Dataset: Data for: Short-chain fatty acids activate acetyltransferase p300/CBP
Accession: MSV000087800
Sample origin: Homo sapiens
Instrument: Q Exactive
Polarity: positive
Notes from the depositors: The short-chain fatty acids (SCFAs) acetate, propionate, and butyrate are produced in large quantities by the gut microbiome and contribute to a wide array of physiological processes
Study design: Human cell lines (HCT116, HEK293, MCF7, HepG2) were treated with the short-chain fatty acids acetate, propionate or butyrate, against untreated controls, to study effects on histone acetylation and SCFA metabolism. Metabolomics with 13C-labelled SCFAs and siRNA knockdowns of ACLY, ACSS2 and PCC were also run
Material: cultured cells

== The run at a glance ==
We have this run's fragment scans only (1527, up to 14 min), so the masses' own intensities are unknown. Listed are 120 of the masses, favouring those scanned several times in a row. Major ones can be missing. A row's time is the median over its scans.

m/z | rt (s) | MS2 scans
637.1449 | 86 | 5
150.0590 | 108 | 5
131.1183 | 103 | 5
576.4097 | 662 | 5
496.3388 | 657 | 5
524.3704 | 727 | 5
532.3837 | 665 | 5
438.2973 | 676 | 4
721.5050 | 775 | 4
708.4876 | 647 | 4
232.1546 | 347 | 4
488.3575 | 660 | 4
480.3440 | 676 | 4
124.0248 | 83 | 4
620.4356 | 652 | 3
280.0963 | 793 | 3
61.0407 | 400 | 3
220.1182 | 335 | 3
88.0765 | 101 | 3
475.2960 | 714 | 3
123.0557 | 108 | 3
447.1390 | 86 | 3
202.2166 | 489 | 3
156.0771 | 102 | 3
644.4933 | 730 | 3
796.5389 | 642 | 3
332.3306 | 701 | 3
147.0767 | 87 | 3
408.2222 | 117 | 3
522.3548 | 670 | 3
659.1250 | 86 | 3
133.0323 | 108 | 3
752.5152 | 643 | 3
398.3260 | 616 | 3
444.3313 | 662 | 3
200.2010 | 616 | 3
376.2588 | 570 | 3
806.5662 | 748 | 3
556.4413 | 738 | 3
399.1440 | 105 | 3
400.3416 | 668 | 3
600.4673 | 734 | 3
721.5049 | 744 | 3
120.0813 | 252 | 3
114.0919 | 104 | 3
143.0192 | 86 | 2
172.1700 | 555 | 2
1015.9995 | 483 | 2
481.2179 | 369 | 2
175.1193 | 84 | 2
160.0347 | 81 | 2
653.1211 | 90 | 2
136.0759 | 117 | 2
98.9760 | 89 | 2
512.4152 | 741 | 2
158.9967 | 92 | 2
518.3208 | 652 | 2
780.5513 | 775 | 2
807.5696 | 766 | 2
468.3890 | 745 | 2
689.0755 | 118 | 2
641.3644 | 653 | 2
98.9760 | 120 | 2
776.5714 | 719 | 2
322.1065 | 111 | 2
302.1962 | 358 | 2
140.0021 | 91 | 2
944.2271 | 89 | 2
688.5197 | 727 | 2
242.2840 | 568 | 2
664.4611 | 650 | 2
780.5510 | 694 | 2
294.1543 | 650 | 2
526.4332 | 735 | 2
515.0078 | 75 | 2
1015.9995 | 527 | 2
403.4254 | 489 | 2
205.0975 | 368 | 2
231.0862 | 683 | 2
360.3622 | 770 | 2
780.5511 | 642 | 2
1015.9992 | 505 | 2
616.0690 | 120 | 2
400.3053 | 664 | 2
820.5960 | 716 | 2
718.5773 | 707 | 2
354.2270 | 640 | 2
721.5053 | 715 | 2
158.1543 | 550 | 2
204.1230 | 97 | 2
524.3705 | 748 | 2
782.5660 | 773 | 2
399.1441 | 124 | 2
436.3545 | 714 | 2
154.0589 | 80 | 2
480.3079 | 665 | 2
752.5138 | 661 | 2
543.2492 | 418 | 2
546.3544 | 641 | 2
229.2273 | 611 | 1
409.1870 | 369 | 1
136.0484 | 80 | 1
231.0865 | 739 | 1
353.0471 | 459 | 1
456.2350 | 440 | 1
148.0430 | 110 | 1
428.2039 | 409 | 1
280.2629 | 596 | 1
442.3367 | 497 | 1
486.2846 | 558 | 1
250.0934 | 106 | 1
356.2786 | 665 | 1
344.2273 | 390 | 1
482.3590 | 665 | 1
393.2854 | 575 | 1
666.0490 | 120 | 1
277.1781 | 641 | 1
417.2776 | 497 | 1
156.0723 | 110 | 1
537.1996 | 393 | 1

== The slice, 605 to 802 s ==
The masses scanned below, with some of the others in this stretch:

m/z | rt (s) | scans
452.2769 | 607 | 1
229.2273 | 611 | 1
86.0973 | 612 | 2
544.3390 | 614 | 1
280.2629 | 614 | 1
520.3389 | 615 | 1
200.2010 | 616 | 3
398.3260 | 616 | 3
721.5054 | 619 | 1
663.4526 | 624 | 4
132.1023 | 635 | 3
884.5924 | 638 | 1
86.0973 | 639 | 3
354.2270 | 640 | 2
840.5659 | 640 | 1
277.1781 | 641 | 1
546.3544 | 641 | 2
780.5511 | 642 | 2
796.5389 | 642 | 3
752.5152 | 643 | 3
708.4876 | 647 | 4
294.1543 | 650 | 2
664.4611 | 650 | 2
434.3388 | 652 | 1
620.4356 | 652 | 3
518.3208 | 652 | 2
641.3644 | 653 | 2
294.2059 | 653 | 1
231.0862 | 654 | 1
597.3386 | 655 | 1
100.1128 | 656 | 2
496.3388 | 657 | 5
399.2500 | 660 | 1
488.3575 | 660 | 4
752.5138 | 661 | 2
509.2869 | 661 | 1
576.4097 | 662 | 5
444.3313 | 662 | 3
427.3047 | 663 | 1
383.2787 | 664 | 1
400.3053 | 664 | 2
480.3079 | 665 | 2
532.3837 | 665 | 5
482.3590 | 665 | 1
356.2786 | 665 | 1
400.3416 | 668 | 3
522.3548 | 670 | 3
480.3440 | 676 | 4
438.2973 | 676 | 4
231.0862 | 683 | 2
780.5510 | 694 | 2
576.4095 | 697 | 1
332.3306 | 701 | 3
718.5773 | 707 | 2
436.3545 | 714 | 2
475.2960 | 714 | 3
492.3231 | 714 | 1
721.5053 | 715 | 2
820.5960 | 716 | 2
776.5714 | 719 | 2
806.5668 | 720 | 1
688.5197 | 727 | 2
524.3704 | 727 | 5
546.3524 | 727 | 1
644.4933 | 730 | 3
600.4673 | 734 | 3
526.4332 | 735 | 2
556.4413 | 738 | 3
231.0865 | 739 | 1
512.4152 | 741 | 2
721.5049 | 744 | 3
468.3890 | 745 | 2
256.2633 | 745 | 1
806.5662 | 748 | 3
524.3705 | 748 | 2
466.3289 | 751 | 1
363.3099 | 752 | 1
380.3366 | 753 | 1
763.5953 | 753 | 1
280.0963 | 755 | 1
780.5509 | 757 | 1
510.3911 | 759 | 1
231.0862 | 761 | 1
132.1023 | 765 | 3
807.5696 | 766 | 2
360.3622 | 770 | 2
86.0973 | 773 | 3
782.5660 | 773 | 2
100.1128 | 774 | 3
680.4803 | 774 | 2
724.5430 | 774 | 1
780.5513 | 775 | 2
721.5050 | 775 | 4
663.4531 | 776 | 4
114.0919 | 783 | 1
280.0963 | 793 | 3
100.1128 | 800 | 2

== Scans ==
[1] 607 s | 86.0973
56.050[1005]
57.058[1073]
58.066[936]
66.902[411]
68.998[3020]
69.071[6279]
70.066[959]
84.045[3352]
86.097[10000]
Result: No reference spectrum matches. No confident formula. Losses from the precursor: NH3 to 69.071, C2H4 to 58.066. Small ions: 70.066 C4H8N+, 69.071 C5H9+, 58.066 C3H8N+, 56.050 C3H6N+. Possible markers: 70.066 (proline immonium).

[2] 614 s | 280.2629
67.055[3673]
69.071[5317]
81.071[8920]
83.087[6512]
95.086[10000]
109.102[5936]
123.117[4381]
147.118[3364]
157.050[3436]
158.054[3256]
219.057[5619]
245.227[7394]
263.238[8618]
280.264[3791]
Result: A weak lead: FA 18:2 amide, C18H33NO, [M+H]+.
Peak formulas, by exact mass: 67.055 = C5H7+; 69.071 = C5H9+; 81.071 = C6H9+; 83.087 = C6H11+; 95.086 = C7H11+; 109.102 = C8H13+; 123.117 = C9H15+; 147.118 = C11H15+; 245.227 = C18H29+ (H2O + NH3 lost); 263.238 = C18H31O+ (NH3 lost); 280.264 = C18H34NO+ (precursor)

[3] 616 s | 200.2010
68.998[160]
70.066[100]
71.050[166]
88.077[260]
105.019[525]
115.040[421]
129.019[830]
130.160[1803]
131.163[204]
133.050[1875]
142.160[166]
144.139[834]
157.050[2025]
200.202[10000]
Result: Likely formula C12H25NO ([M+H]+, ion C12H26NO+).

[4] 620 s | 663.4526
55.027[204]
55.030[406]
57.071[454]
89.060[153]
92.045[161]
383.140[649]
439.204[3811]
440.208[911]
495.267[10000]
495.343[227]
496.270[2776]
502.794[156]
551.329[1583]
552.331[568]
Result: [M+H]+ of C42H63O4P, probably Tris(2,4-di-tert-butylphenyl)phosphate, CC(C)(C)c1ccc(OP(=O)(Oc2ccc(C(C)(C)C)cc2C(C)(C)C)Oc2ccc(C(C)(C)C)cc2C(C)(C)C)c(C(C)(C)C)c1. Class: Organic phosphoric acids and derivatives.
Possible structures for C42H63O4P [M+H]+ (probability): Tris(2,4-di-tert-butylphenyl)phosphate, CC(C)(C)c1ccc(OP(=O)(Oc2ccc(C(C)(C)C)cc2C(C)(C)C)Oc2ccc(C(C)(C)C)cc2C(C)(C)C)c(C(C)(C)C)c1 82%; not listed 18%
Peak formulas, by exact mass: 57.071 = C4H9+ (*C(C)(C)C); 383.140 = C22H24O4P+; 439.204 = C26H32O4P+; 495.267 = C30H40O4P+; 551.329 = C34H48O4P+

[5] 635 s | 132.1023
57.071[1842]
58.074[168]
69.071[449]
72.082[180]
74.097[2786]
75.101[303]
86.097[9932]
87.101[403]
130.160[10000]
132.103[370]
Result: Composition C6H14NO2+; not identified further. Class: Carboxylic acids and derivatives.
Peak formulas, by exact mass: 57.071 = C4H9+ (C2H5NO2 lost); 69.071 = C5H9+ (CH5NO2 lost); 74.097 = C4H12N+ (C2H2O2 lost); 86.097 = C5H12N+ (CH2O2 lost); 132.103 = C6H14NO2+ (precursor)

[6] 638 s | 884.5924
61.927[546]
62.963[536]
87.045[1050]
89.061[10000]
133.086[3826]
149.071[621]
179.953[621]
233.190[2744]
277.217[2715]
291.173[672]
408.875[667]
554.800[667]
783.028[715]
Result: [M+NH4]+ of C44H82O16; best candidate, uncertain: CC(C)(C)CC(C)(C)c1ccc(OCCOCCOCCOCCOCCOCCOCCOCCOCCOCCOCCOCCOCCOCCOCCO)cc1. Class: Benzene and substituted derivatives.
Possible structures for C44H82O16 [M+NH4]+ (probability): CC(C)(C)CC(C)(C)c1ccc(OCCOCCOCCOCCOCCOCCOCCOCCOCCOCCOCCOCCOCCOCCOCCO)cc1 59%; not listed 41%
Peak formulas, by exact mass: 87.045 = C4H7O2+; 89.061 = C4H9O2+; 133.086 = C6H13O3+; 233.190 = C16H25O+; 277.217 = C18H29O2+

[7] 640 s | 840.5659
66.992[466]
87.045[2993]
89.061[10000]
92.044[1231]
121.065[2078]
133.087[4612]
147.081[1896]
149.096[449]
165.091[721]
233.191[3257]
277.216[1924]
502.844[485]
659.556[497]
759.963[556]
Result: [M+NH4]+ of C42H78O15, probably Triton X-100.14, CC(C)(C)CC(C)(C)c1ccc(OCCOCCOCCOCCOCCOCCOCCOCCOCCOCCOCCOCCOCCOCCO)cc1. Class: Benzene and substituted derivatives.
Possible structures for C42H78O15 [M+NH4]+ (probability): Triton X-100.14, CC(C)(C)CC(C)(C)c1ccc(OCCOCCOCCOCCOCCOCCOCCOCCOCCOCCOCCOCCOCCOCCO)cc1 74%; CCCCCCCCc1ccc(OCCOCCOCCOCCOCCOCCOCCOCCOCCOCCOCCOCCOCCOCCO)cc1 3%; not listed 23%
Peak formulas, by exact mass: 87.045 = C4H7O2+; 89.061 = C4H9O2+ (*CCOCCO); 121.065 = C8H9O+; 133.087 = C6H13O3+ (*CCOCCOCCO); 147.081 = C10H11O+; 149.096 = C10H13O+; 165.091 = C10H13O2+; 233.191 = C16H25O+ (*CCOc1ccc(C(C)(C)CC(C)(C)C)cc1); 277.216 = C18H29O2+ (*CCOCCOc1ccc(C(C)(C)CC(C)(C)C)cc1)

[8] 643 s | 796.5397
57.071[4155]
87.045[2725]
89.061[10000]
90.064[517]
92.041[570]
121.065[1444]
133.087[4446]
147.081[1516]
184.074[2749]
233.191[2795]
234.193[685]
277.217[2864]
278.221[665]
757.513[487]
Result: Likely formula C40H74O14 ([M+NH4]+, ion C40H78NO14+).
Possible structures for C40H74O14 [M+NH4]+ (probability): Triton X-100.13, CC(C)(C)CC(C)(C)c1ccc(OCCOCCOCCOCCOCCOCCOCCOCCOCCOCCOCCOCCOCCO)cc1 49%; CCCCCCCCc1ccc(OCCOCCOCCOCCOCCOCCOCCOCCOCCOCCOCCOCCOCCO)cc1 20%; not listed 31%
Peak formulas, by exact mass: 57.071 = C4H9+; 87.045 = C4H7O2+; 89.061 = C4H9O2+; 121.065 = C8H9O+; 133.087 = C6H13O3+; 147.081 = C10H11O+; 233.191 = C16H25O+; 277.217 = C18H29O2+

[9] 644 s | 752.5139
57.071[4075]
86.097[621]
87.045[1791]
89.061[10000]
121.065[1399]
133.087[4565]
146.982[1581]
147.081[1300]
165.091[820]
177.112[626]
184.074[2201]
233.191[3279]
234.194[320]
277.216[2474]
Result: [M+NH4]+ of C38H70O13, probably CC(C)(C)CC(C)(C)c1ccc(OCCOCCOCCOCCOCCOCCOCCOCCOCCOCCOCCOCCO)cc1. Class: Benzene and substituted derivatives.
Possible structures for C38H70O13 [M+NH4]+ (probability): CC(C)(C)CC(C)(C)c1ccc(OCCOCCOCCOCCOCCOCCOCCOCCOCCOCCOCCOCCO)cc1 74%; CCCCCCCCc1ccc(OCCOCCOCCOCCOCCOCCOCCOCCOCCOCCOCCOCCO)cc1 4%; not listed 22%
Peak formulas, by exact mass: 57.071 = C4H9+ (*C(C)(C)C); 87.045 = C4H7O2+; 89.061 = C4H9O2+ (*CCOCCO); 121.065 = C8H9O+; 133.087 = C6H13O3+ (*CCOCCOCCO); 147.081 = C10H11O+; 165.091 = C10H13O2+; 177.112 = C8H17O4+ (*CCOCCOCCOCCO); 233.191 = C16H25O+ (*CCOc1ccc(C(C)(C)CC(C)(C)C)cc1); 277.216 = C18H29O2+ (*CCOCCOc1ccc(C(C)(C)CC(C)(C)C)cc1)

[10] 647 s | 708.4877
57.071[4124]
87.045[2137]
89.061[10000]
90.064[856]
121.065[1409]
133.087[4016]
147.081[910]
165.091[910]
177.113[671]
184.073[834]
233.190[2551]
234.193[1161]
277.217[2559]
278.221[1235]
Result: [M+NH4]+ of C36H66O12, probably Octoxynol-11, CC(C)(C)CC(C)(C)c1ccc(OCCOCCOCCOCCOCCOCCOCCOCCOCCOCCOCCO)cc1. Class: Benzene and substituted derivatives.
Possible structures for C36H66O12 [M+NH4]+ (probability): Octoxynol-11, CC(C)(C)CC(C)(C)c1ccc(OCCOCCOCCOCCOCCOCCOCCOCCOCCOCCOCCO)cc1 75%; CCCCCCCCc1ccc(OCCOCCOCCOCCOCCOCCOCCOCCOCCOCCOCCO)cc1 3%; not listed 22%
Peak formulas, by exact mass: 57.071 = C4H9+ (*C(C)(C)C); 87.045 = C4H7O2+; 89.061 = C4H9O2+ (*CCOCCO); 121.065 = C8H9O+; 133.087 = C6H13O3+ (*CCOCCOCCO); 147.081 = C10H11O+; 165.091 = C10H13O2+; 177.113 = C8H17O4+ (*CCOCCOCCOCCO); 233.190 = C16H25O+ (*CCOc1ccc(C(C)(C)CC(C)(C)C)cc1); 277.217 = C18H29O2+ (*CCOCCOc1ccc(C(C)(C)CC(C)(C)C)cc1)

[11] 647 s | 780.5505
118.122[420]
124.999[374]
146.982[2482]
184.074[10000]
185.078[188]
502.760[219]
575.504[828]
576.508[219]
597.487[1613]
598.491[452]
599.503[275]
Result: Best ion formula, uncertain: C42H80NNaO8P+. Class: Glycerophospholipids.
Peak formulas, by exact mass: 118.122 = C6H16NO+; 146.982 = C2H5NaO4P+

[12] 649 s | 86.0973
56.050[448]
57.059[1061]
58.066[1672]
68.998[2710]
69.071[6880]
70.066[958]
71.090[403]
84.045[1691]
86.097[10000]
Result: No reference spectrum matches. No confident formula. Losses from the precursor: NH3 to 69.071, C2H4 to 58.066. Small ions: 70.066 C4H8N+, 69.071 C5H9+, 58.066 C3H8N+, 56.050 C3H6N+.

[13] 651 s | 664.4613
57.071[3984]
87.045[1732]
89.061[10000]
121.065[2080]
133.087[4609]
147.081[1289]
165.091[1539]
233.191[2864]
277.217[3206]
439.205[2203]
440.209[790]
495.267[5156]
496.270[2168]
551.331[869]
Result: Best ion formula, uncertain: C34H66NO11+.
Peak formulas, by exact mass: 57.071 = C4H9+; 87.045 = C4H7O2+; 89.061 = C4H9O2+; 121.065 = C8H9O+; 133.087 = C6H13O3+; 147.081 = C10H11O+; 165.091 = C10H13O2+; 233.191 = C16H25O+; 277.217 = C18H29O2+

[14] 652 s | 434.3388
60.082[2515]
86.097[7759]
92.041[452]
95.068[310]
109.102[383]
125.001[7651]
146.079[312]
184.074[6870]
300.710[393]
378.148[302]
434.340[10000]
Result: Likely formula C23H48NO4P ([M+H]+, ion C23H49NO4P+). Class: Organonitrogen compounds.
Peak formulas, by exact mass: 60.082 = C3H10N+; 86.097 = C5H12N+; 109.102 = C8H13+; 125.001 = C2H6O4P+; 184.074 = C5H15NO4P+; 434.340 = C23H49NO4P+ (precursor)

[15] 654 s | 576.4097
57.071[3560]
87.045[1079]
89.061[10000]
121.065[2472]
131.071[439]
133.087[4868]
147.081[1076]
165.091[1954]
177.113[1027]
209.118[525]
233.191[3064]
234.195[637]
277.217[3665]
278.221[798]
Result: [M+NH4]+ of C30H54O9, probably Anapoe-X-114, CC(C)(C)CC(C)(C)c1ccc(OCCOCCOCCOCCOCCOCCOCCOCCO)cc1. Class: Benzene and substituted derivatives.
Possible structures for C30H54O9 [M+NH4]+ (probability): Anapoe-X-114, CC(C)(C)CC(C)(C)c1ccc(OCCOCCOCCOCCOCCOCCOCCOCCO)cc1 72%; not listed 28%
Peak formulas, by exact mass: 57.071 = C4H9+ (*C(C)(C)C); 87.045 = C4H7O2+; 89.061 = C4H9O2+ (*CCOCCO); 121.065 = C8H9O+; 131.071 = C6H11O3+; 133.087 = C6H13O3+ (*CCOCCOCCO); 147.081 = C10H11O+; 165.091 = C10H13O2+; 177.113 = C8H17O4+ (*CCOCCOCCOCCO); 209.118 = C12H17O3+; 233.191 = C16H25O+ (*CCOc1ccc(C(C)(C)CC(C)(C)C)cc1); 277.217 = C18H29O2+ (*CCOCCOc1ccc(C(C)(C)CC(C)(C)C)cc1)

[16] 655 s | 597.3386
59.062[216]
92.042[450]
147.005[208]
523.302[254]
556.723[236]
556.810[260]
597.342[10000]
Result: Composition C30H54KO9+; not identified further. This ion alone may not settle the call.

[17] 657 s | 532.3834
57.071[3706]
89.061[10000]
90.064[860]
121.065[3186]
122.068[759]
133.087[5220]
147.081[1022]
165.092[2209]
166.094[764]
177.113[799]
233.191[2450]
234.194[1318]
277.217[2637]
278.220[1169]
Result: [M+NH4]+ of C28H50O8, probably CC(C)(C)CC(C)(C)c1ccc(OCCOCCOCCOCCOCCOCCOCCO)cc1. Class: Benzene and substituted derivatives.
Possible structures for C28H50O8 [M+NH4]+ (probability): CC(C)(C)CC(C)(C)c1ccc(OCCOCCOCCOCCOCCOCCOCCO)cc1 77%; not listed 23%
Peak formulas, by exact mass: 57.071 = C4H9+ (*C(C)(C)C); 121.065 = C8H9O+; 147.081 = C10H11O+; 165.092 = C10H13O2+; 233.191 = C16H25O+ (*CCOc1ccc(C(C)(C)CC(C)(C)C)cc1); 277.217 = C18H29O2+ (*CCOCCOc1ccc(C(C)(C)CC(C)(C)C)cc1)

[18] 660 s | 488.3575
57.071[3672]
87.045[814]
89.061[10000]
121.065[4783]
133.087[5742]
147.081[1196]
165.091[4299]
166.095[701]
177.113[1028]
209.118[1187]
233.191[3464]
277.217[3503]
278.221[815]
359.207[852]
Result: [M+NH4]+ of C26H46O7, probably CC(C)(C)CC(C)(C)c1ccc(OCCOCCOCCOCCOCCOCCO)cc1. Class: Benzene and substituted derivatives.
Possible structures for C26H46O7 [M+NH4]+ (probability): CC(C)(C)CC(C)(C)c1ccc(OCCOCCOCCOCCOCCOCCO)cc1 76%; not listed 24%
Peak formulas, by exact mass: 57.071 = C4H9+ (*C(C)(C)C); 87.045 = C4H7O2+; 121.065 = C8H9O+; 147.081 = C10H11O+; 165.091 = C10H13O2+; 209.118 = C12H17O3+; 233.191 = C16H25O+ (*CCOc1ccc(C(C)(C)CC(C)(C)C)cc1); 359.207 = C18H31O7+ (*c1ccc(OCCOCCOCCOCCOCCOCCO)cc1)

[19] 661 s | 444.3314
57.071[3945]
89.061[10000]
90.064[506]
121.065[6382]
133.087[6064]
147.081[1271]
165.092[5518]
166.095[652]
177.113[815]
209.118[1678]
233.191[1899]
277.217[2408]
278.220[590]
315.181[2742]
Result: [M+NH4]+ of C24H42O6, probably CC(C)(C)CC(C)(C)c1ccc(OCCOCCOCCOCCOCCO)cc1. Class: Benzene and substituted derivatives.
Possible structures for C24H42O6 [M+NH4]+ (probability): CC(C)(C)CC(C)(C)c1ccc(OCCOCCOCCOCCOCCO)cc1 75%; not listed 25%
Peak formulas, by exact mass: 57.071 = C4H9+ (*C(C)(C)C); 121.065 = C8H9O+; 147.081 = C10H11O+; 165.092 = C10H13O2+; 209.118 = C12H17O3+; 233.191 = C16H25O+ (*CCOc1ccc(C(C)(C)CC(C)(C)C)cc1); 315.181 = C16H27O6+ (*c1ccc(OCCOCCOCCOCCOCCO)cc1)

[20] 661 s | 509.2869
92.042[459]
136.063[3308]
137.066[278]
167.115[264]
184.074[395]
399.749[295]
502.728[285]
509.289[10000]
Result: Comes out with scan 18, and together they fit one molecule, C26H46O7, as [M+NH4]+ there and [M+K]+ here. So this ion is probably C26H46KO7+.

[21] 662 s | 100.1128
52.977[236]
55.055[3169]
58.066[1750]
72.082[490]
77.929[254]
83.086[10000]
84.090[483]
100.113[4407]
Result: [M+H]+ of C6H13N, probably Cyclohexylamine, NC1CCCCC1. Class: Organonitrogen compounds.
Possible structures for C6H13N [M+H]+ (probability): Cyclohexylamine, NC1CCCCC1 71%; not listed 29%
Peak formulas, by exact mass: 55.055 = C4H7+ (C2H7N lost); 58.066 = C3H8N+ (C3H6 lost); 72.082 = C4H10N+ (C2H4 lost); 83.086 = C6H11+ (NH3 lost); 100.113 = C6H14N+ (precursor)

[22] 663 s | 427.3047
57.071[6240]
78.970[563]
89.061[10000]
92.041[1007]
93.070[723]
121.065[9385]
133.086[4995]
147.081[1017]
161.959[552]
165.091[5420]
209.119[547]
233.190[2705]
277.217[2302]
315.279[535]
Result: Appears at about the same time as scan 19, and the two masses fit one molecule, C24H42O6, as [M+NH4]+ there and [M+H]+ here. [M+H]+ of C24H42O6; best candidate, uncertain: CC(C)(C)CC(C)(C)c1ccc(OCCOCCOCCOCCOCCO)cc1. Class: Benzene and substituted derivatives.
Possible structures for C24H42O6 [M+H]+ (probability): CC(C)(C)CC(C)(C)c1ccc(OCCOCCOCCOCCOCCO)cc1 68%; not listed 32%
Peak formulas, by exact mass: 57.071 = C4H9+; 93.070 = C7H9+; 121.065 = C8H9O+; 147.081 = C10H11O+; 165.091 = C10H13O2+; 209.119 = C12H17O3+; 233.190 = C16H25O+; 277.217 = C18H29O2+

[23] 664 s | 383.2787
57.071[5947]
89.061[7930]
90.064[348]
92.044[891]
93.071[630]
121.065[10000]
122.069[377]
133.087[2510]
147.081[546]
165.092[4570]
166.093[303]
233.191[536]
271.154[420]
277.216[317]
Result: [M+H]+ of C22H38O5, probably Triton X-45(n=4), CC(C)(C)CC(C)(C)c1ccc(OCCOCCOCCOCCO)cc1. Class: Benzene and substituted derivatives.
Possible structures for C22H38O5 [M+H]+ (probability): Triton X-45(n=4), CC(C)(C)CC(C)(C)c1ccc(OCCOCCOCCOCCO)cc1 75%; not listed 25%
Peak formulas, by exact mass: 57.071 = C4H9+ (*C(C)(C)C); 93.071 = C7H9+; 121.065 = C8H9O+; 147.081 = C10H11O+; 165.092 = C10H13O2+; 233.191 = C16H25O+ (*CCOc1ccc(C(C)(C)CC(C)(C)C)cc1); 271.154 = C14H23O5+ (*c1ccc(OCCOCCOCCOCCO)cc1)

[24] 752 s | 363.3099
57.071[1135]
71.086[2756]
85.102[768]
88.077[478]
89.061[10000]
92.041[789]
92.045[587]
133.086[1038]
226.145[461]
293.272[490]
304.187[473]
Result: [M+H]+ of C20H42O5; probably 3,6,9,12-Tetraoxatetracosan-1-ol, CCCCCCCCCCCCOCCOCCOCCOCCO or a near isomer. Class: Organooxygen compounds.
Peak formulas, by exact mass: 57.071 = C4H9+; 71.086 = C5H11+; 85.102 = C6H13+

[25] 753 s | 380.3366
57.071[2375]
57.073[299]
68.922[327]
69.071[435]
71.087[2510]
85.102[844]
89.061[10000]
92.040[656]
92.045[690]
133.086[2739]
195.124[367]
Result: Appears at about the same time as scan 24, and the two masses fit one molecule, C20H42O5, as [M+H]+ there and [M+NH4]+ here. [M+NH4]+ of C20H42O5; probably 3,6,9,12-Tetraoxatetracosan-1-ol, CCCCCCCCCCCCOCCOCCOCCOCCO or a near isomer. Class: Organooxygen compounds.
Peak formulas, by exact mass: 57.071 = C4H9+; 69.071 = C5H9+; 71.087 = C5H11+; 85.102 = C6H13+

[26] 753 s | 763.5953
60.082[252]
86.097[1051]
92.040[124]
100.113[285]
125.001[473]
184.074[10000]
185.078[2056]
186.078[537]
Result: Best ion formula, uncertain: C41H84N2O8P+.
Peak formulas, by exact mass: 86.097 = C5H12N+; 125.001 = C2H6O4P+; 184.074 = C5H15NO4P+

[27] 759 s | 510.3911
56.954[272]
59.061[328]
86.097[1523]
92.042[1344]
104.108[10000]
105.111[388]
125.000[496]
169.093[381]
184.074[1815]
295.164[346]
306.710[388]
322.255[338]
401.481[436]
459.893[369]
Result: Best ion formula, uncertain: C26H57NO6P+. The call may need more than this one scan.
Peak formulas, by exact mass: 86.097 = C5H12N+; 104.108 = C5H14NO+; 125.000 = C2H6O4P+; 184.074 = C5H15NO4P+

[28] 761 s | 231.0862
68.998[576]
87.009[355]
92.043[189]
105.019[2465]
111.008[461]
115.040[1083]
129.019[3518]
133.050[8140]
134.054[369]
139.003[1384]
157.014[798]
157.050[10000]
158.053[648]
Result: Likely formula C10H14O6 ([M+H]+, ion C10H15O6+).
Possible structures (probability): 5-ethoxy-3-ethoxycarbonyl-3-hydroxy-5-oxopentanoic acid, CCOC(=O)CC(O)(CC(=O)O)C(=O)OCC as [M+H-H2O]+ 7%; CCOC(=O)CC(=O)CC(=O)C(=O)OCC as [M+H]+ (in silico) 6%; CCOC(=O)CC(O)(CC(=O)OCC)C(=O)O as [M+H-H2O]+ 5%; not listed 82%
Peak formulas, by exact mass: 68.998 = C3HO2+; 105.019 = C3H5O4+; 111.008 = C5H3O3+; 115.040 = C5H7O3+; 129.019 = C5H5O4+; 133.050 = C5H9O4+ (C5H6O2 lost); 157.014 = C6H5O5+ (C4H10O lost); 157.050 = C7H9O4+ (C3H6O2 lost)

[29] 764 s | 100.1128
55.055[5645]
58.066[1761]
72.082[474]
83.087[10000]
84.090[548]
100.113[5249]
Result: Likely formula C6H13N ([M+H]+, ion C6H14N+). Class: Organonitrogen compounds.
Possible structures for C6H13N [M+H]+ (probability): Cyclohexylamine, NC1CCCCC1 12%; 2,2,3,3-tetramethylaziridine, CC1(C)NC1(C)C 4%; not listed 84%
Peak formulas, by exact mass: 55.055 = C4H7+ (C2H7N lost); 58.066 = C3H8N+ (C3H6 lost); 72.082 = C4H10N+ (C2H4 lost); 83.087 = C6H11+ (NH3 lost); 100.113 = C6H14N+ (precursor)

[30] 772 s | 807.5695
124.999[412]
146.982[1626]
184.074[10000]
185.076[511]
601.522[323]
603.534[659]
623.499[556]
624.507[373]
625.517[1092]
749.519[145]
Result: A weak lead: PC 38:6, C46H80NO8P, [M+H]+. What was isolated is the M+1 isotope of that ion.

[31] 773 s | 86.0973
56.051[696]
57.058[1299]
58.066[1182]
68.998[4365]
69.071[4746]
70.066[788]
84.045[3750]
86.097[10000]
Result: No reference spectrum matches. No confident formula. Losses from the precursor: NH3 to 69.071, C2H4 to 58.066. Small ions: 70.066 C4H8N+, 69.071 C5H9+, 58.066 C3H8N+, 56.051 C3H6N+. Possible markers: 70.066 (proline immonium).

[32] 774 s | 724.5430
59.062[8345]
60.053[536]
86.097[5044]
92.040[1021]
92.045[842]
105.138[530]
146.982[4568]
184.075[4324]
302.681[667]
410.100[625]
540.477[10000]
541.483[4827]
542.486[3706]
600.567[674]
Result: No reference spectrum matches. No confident formula. Small ions: 86.097 C5H12N+, 59.062 C2H7N2+.

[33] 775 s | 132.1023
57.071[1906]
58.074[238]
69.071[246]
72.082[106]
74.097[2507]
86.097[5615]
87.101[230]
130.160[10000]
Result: Composition C6H14NO2+; not identified further. Class: Carboxylic acids and derivatives.
Peak formulas, by exact mass: 57.071 = C4H9+ (C2H5NO2 lost); 74.097 = C4H12N+ (C2H2O2 lost); 86.097 = C5H12N+ (CH2O2 lost)

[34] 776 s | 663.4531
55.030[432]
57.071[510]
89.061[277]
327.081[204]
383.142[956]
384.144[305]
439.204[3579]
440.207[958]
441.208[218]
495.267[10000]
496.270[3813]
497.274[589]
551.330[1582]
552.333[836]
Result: [M+H]+ of C42H63O4P, probably Tris(2,4-di-tert-butylphenyl)phosphate, CC(C)(C)c1ccc(OP(=O)(Oc2ccc(C(C)(C)C)cc2C(C)(C)C)Oc2ccc(C(C)(C)C)cc2C(C)(C)C)c(C(C)(C)C)c1. Class: Organic phosphoric acids and derivatives.
Possible structures for C42H63O4P [M+H]+ (probability): Tris(2,4-di-tert-butylphenyl)phosphate, CC(C)(C)c1ccc(OP(=O)(Oc2ccc(C(C)(C)C)cc2C(C)(C)C)Oc2ccc(C(C)(C)C)cc2C(C)(C)C)c(C(C)(C)C)c1 82%; not listed 18%
Peak formulas, by exact mass: 57.071 = C4H9+ (*C(C)(C)C); 383.142 = C22H24O4P+; 439.204 = C26H32O4P+; 495.267 = C30H40O4P+; 551.330 = C34H48O4P+

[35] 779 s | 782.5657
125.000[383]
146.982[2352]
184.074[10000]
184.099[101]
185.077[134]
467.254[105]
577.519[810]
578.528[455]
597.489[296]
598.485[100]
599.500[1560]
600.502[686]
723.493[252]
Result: Best ion formula, uncertain: C42H82NNaO8P+. Class: Glycerophospholipids.
Peak formulas, by exact mass: 146.982 = C2H5NaO4P+

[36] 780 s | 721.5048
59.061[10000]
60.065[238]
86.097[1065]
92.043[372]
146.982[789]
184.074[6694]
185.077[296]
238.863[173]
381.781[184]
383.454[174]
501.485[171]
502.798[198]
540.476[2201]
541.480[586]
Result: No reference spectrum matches. No confident formula. Small ions: 86.097 C5H12N+, 59.061 C2H7N2+.

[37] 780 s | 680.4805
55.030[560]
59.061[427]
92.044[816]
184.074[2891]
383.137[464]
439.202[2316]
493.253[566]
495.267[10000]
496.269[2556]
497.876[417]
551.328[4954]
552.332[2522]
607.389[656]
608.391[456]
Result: Best ion formula, uncertain: C42H67NO4P+.
Peak formulas, by exact mass: 184.074 = C5H15NO4P+; 495.267 = C30H40O4P+; 551.328 = C34H48O4P+; 608.391 = C37H55NO4P+ (C5H12 lost)

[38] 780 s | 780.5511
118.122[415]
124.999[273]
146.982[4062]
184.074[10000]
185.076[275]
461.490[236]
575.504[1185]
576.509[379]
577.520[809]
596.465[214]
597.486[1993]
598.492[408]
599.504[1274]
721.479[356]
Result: Best ion formula, uncertain: C42H80NNaO8P+. Class: Glycerophospholipids.
Peak formulas, by exact mass: 118.122 = C6H16NO+; 146.982 = C2H5NaO4P+

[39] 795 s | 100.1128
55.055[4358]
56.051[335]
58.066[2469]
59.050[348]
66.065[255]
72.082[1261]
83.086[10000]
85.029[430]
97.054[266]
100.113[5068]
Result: Likely formula C6H13N ([M+H]+, ion C6H14N+). Class: Organonitrogen compounds.
Possible structures for C6H13N [M+H]+ (probability): Cyclohexylamine, NC1CCCCC1 12%; 2,2,3,3-tetramethylaziridine, CC1(C)NC1(C)C 4%; not listed 84%
Peak formulas, by exact mass: 55.055 = C4H7+ (C2H7N lost); 58.066 = C3H8N+ (C3H6 lost); 72.082 = C4H10N+ (C2H4 lost); 83.086 = C6H11+ (NH3 lost); 100.113 = C6H14N+ (precursor)

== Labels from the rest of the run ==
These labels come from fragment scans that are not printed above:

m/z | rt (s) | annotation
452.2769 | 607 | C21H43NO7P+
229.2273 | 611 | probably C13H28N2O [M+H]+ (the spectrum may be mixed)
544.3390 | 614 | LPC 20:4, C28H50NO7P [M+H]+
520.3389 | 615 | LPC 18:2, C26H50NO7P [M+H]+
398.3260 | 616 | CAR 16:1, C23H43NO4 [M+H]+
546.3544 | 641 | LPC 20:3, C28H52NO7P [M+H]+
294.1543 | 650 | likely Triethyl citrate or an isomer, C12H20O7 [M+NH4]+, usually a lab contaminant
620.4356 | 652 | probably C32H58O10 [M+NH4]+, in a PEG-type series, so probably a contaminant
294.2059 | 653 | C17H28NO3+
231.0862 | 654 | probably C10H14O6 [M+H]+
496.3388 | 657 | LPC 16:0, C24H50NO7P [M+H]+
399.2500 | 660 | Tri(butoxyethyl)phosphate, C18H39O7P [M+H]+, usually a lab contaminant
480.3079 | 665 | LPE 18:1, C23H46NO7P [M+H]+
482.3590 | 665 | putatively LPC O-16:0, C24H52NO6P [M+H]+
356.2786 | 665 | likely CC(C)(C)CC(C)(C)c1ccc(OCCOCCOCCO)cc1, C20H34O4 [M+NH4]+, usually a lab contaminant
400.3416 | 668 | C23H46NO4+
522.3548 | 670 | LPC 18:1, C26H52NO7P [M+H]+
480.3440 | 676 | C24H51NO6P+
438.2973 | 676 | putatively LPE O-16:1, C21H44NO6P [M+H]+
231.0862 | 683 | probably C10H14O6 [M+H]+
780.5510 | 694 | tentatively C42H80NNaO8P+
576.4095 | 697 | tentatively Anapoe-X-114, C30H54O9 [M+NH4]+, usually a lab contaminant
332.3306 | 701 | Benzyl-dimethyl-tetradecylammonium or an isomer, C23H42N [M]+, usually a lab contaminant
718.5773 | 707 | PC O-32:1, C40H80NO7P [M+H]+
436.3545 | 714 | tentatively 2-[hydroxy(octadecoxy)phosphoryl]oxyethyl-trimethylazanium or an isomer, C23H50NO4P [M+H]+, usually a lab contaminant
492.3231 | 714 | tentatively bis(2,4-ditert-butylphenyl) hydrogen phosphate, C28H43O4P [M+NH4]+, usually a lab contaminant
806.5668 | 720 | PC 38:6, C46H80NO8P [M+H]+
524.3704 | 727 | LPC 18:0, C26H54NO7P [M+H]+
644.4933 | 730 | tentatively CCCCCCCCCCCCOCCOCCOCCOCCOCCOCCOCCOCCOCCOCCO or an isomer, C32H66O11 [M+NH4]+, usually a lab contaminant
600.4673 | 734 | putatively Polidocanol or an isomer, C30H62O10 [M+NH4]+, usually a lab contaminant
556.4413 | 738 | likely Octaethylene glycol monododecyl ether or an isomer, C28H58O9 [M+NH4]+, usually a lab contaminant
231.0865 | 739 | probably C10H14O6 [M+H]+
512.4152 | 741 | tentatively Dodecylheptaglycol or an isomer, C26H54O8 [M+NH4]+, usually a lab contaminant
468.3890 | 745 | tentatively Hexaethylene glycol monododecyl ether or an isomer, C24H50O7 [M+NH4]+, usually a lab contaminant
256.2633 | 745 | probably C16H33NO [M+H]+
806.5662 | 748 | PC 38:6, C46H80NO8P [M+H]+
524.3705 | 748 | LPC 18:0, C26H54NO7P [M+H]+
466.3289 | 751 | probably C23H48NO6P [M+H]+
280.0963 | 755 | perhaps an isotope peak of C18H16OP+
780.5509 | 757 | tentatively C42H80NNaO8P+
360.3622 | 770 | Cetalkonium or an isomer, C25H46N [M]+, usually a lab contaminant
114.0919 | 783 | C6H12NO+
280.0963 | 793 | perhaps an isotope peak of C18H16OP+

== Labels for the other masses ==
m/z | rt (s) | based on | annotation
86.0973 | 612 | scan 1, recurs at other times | unassigned (perhaps background, or a peak's tail)
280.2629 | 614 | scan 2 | tentatively FA 18:2 amide, C18H33NO [M+H]+
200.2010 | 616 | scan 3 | probably C12H25NO [M+H]+
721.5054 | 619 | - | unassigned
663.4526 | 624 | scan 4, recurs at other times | likely Tris(2,4-di-tert-butylphenyl)phosphate, C42H63O4P [M+H]+, usually a lab contaminant (perhaps background, or a peak's tail)
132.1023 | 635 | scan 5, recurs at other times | C6H14NO2+ (perhaps background, or a peak's tail)
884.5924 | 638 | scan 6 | tentatively CC(C)(C)CC(C)(C)c1ccc(OCCOCCOCCOCCOCCOCCOCCOCCOCCOCCOCCOCCOCCOCCOCCO)cc1, C44H82O16 [M+NH4]+, usually a lab contaminant
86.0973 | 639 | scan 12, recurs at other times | unassigned (perhaps background, or a peak's tail)
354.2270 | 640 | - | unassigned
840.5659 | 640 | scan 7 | likely Triton X-100.14, C42H78O15 [M+NH4]+, usually a lab contaminant
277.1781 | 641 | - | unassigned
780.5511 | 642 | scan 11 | tentatively C42H80NNaO8P+
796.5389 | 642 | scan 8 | probably C40H74O14 [M+NH4]+, in a PEG-type series, so probably a contaminant
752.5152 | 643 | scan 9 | likely CC(C)(C)CC(C)(C)c1ccc(OCCOCCOCCOCCOCCOCCOCCOCCOCCOCCOCCOCCO)cc1, C38H70O13 [M+NH4]+, usually a lab contaminant
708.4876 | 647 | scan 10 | likely Octoxynol-11, C36H66O12 [M+NH4]+, usually a lab contaminant
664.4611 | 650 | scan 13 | tentatively C34H66NO11+, in a PEG-type series, so probably a contaminant
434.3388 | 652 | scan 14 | probably C23H48NO4P [M+H]+
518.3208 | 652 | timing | probably [M+Na]+ of the molecule that gives 496.3388 (LPC 16:0)
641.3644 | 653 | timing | probably [M+K]+ of the molecule that gives 620.4356 (C32H58O10), in a PEG-type series, so probably a contaminant
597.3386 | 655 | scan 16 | probably C30H54KO9+
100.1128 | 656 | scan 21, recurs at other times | likely Cyclohexylamine, C6H13N [M+H]+, usually a lab contaminant (perhaps background, or a peak's tail)
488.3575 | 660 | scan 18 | likely CC(C)(C)CC(C)(C)c1ccc(OCCOCCOCCOCCOCCOCCO)cc1, C26H46O7 [M+NH4]+, usually a lab contaminant
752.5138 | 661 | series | likely an ethoxylated polymer, one of a series with steps of C2H4O
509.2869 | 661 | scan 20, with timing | probably [M+K]+ of the molecule that gives 488.3575 (C26H46O7), usually a lab contaminant
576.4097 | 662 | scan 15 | likely Anapoe-X-114, C30H54O9 [M+NH4]+, usually a lab contaminant
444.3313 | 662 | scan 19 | likely CC(C)(C)CC(C)(C)c1ccc(OCCOCCOCCOCCOCCO)cc1, C24H42O6 [M+NH4]+, usually a lab contaminant
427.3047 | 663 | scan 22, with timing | probably [M+H]+ of the molecule that gives 444.3313 (likely CC(C)(C)CC(C)(C)c1ccc(OCCOCCOCCOCCOCCO)cc1), usually a lab contaminant
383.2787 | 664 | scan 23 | likely Triton X-45(n=4), C22H38O5 [M+H]+, usually a lab contaminant
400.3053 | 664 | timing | probably [M+NH4]+ of the molecule that gives 383.2787 (likely Triton X-45(n=4)), usually a lab contaminant
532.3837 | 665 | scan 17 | likely CC(C)(C)CC(C)(C)c1ccc(OCCOCCOCCOCCOCCOCCOCCO)cc1, C28H50O8 [M+NH4]+, usually a lab contaminant
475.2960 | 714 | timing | probably [M+H]+ of the molecule that gives 492.3231 (C28H43O4P), usually a lab contaminant
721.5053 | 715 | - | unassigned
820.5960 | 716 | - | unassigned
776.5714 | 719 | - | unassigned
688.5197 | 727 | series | likely an ethoxylated polymer, one of a series with steps of C2H4O
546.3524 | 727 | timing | probably [M+Na]+ of the molecule that gives 524.3704 (LPC 18:0)
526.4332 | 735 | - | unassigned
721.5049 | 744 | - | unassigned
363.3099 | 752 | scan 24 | likely 3,6,9,12-Tetraoxatetracosan-1-ol or an isomer, C20H42O5 [M+H]+, usually a lab contaminant
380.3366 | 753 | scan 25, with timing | probably [M+NH4]+ of the molecule that gives 363.3099 (likely 3,6,9,12-Tetraoxatetracosan-1-ol or an isomer), usually a lab contaminant
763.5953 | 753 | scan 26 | tentatively C41H84N2O8P+
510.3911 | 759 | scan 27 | tentatively C26H57NO6P+
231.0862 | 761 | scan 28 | probably C10H14O6 [M+H]+
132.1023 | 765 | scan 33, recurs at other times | C6H14NO2+ (perhaps background, or a peak's tail)
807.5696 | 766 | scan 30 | perhaps an isotope peak of C46H81NO8P+
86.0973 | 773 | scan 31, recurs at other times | unassigned (perhaps background, or a peak's tail)
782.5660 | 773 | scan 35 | tentatively C42H82NNaO8P+
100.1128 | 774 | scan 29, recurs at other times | probably C6H13N [M+H]+ (perhaps background, or a peak's tail)
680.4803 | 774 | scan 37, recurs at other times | tentatively C42H67NO4P+ (perhaps background, or a peak's tail)
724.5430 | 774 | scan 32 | unassigned
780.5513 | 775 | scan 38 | tentatively C42H80NNaO8P+
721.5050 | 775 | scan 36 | unassigned
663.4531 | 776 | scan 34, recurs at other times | likely Tris(2,4-di-tert-butylphenyl)phosphate, C42H63O4P [M+H]+, usually a lab contaminant (perhaps background, or a peak's tail)
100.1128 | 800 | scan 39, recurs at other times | probably C6H13N [M+H]+ (perhaps background, or a peak's tail)

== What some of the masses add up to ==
- At 652 s, 2 masses probably come from one molecule, C32H58O10, in a PEG-type series, so probably a contaminant: 620.4356 [M+NH4]+ and 641.3644 [M+K]+.
- At 657 s, 2 masses probably come from one molecule, LPC 16:0 (C24H50NO7P): 496.3388 [M+H]+ and 518.3208 [M+Na]+.
- At 660 s, 2 masses probably come from one molecule, likely CC(C)(C)CC(C)(C)c1ccc(OCCOCCOCCOCCOCCOCCO)cc1 (C26H46O7), usually a lab contaminant: 488.3575 [M+NH4]+ and 509.2869 [M+K]+.
- At 662 s, 2 masses probably come from one molecule, likely CC(C)(C)CC(C)(C)c1ccc(OCCOCCOCCOCCOCCO)cc1 (C24H42O6), usually a lab contaminant: 444.3313 [M+NH4]+ and 427.3047 [M+H]+.
- At 664 s, 2 masses probably come from one molecule, likely Triton X-45(n=4) (C22H38O5), usually a lab contaminant: 383.2787 [M+H]+ and 400.3053 [M+NH4]+.
- At 714 s, 2 masses probably come from one molecule, tentatively bis(2,4-ditert-butylphenyl) hydrogen phosphate (C28H43O4P), usually a lab contaminant: 492.3231 [M+NH4]+ and 475.2960 [M+H]+.
- At 727 s, 2 masses probably come from one molecule, LPC 18:0 (C26H54NO7P): 524.3704 [M+H]+ and 546.3524 [M+Na]+.
- At 752 s, 2 masses probably come from one molecule, likely 3,6,9,12-Tetraoxatetracosan-1-ol or an isomer (C20H42O5), usually a lab contaminant: 363.3099 [M+H]+ and 380.3366 [M+NH4]+.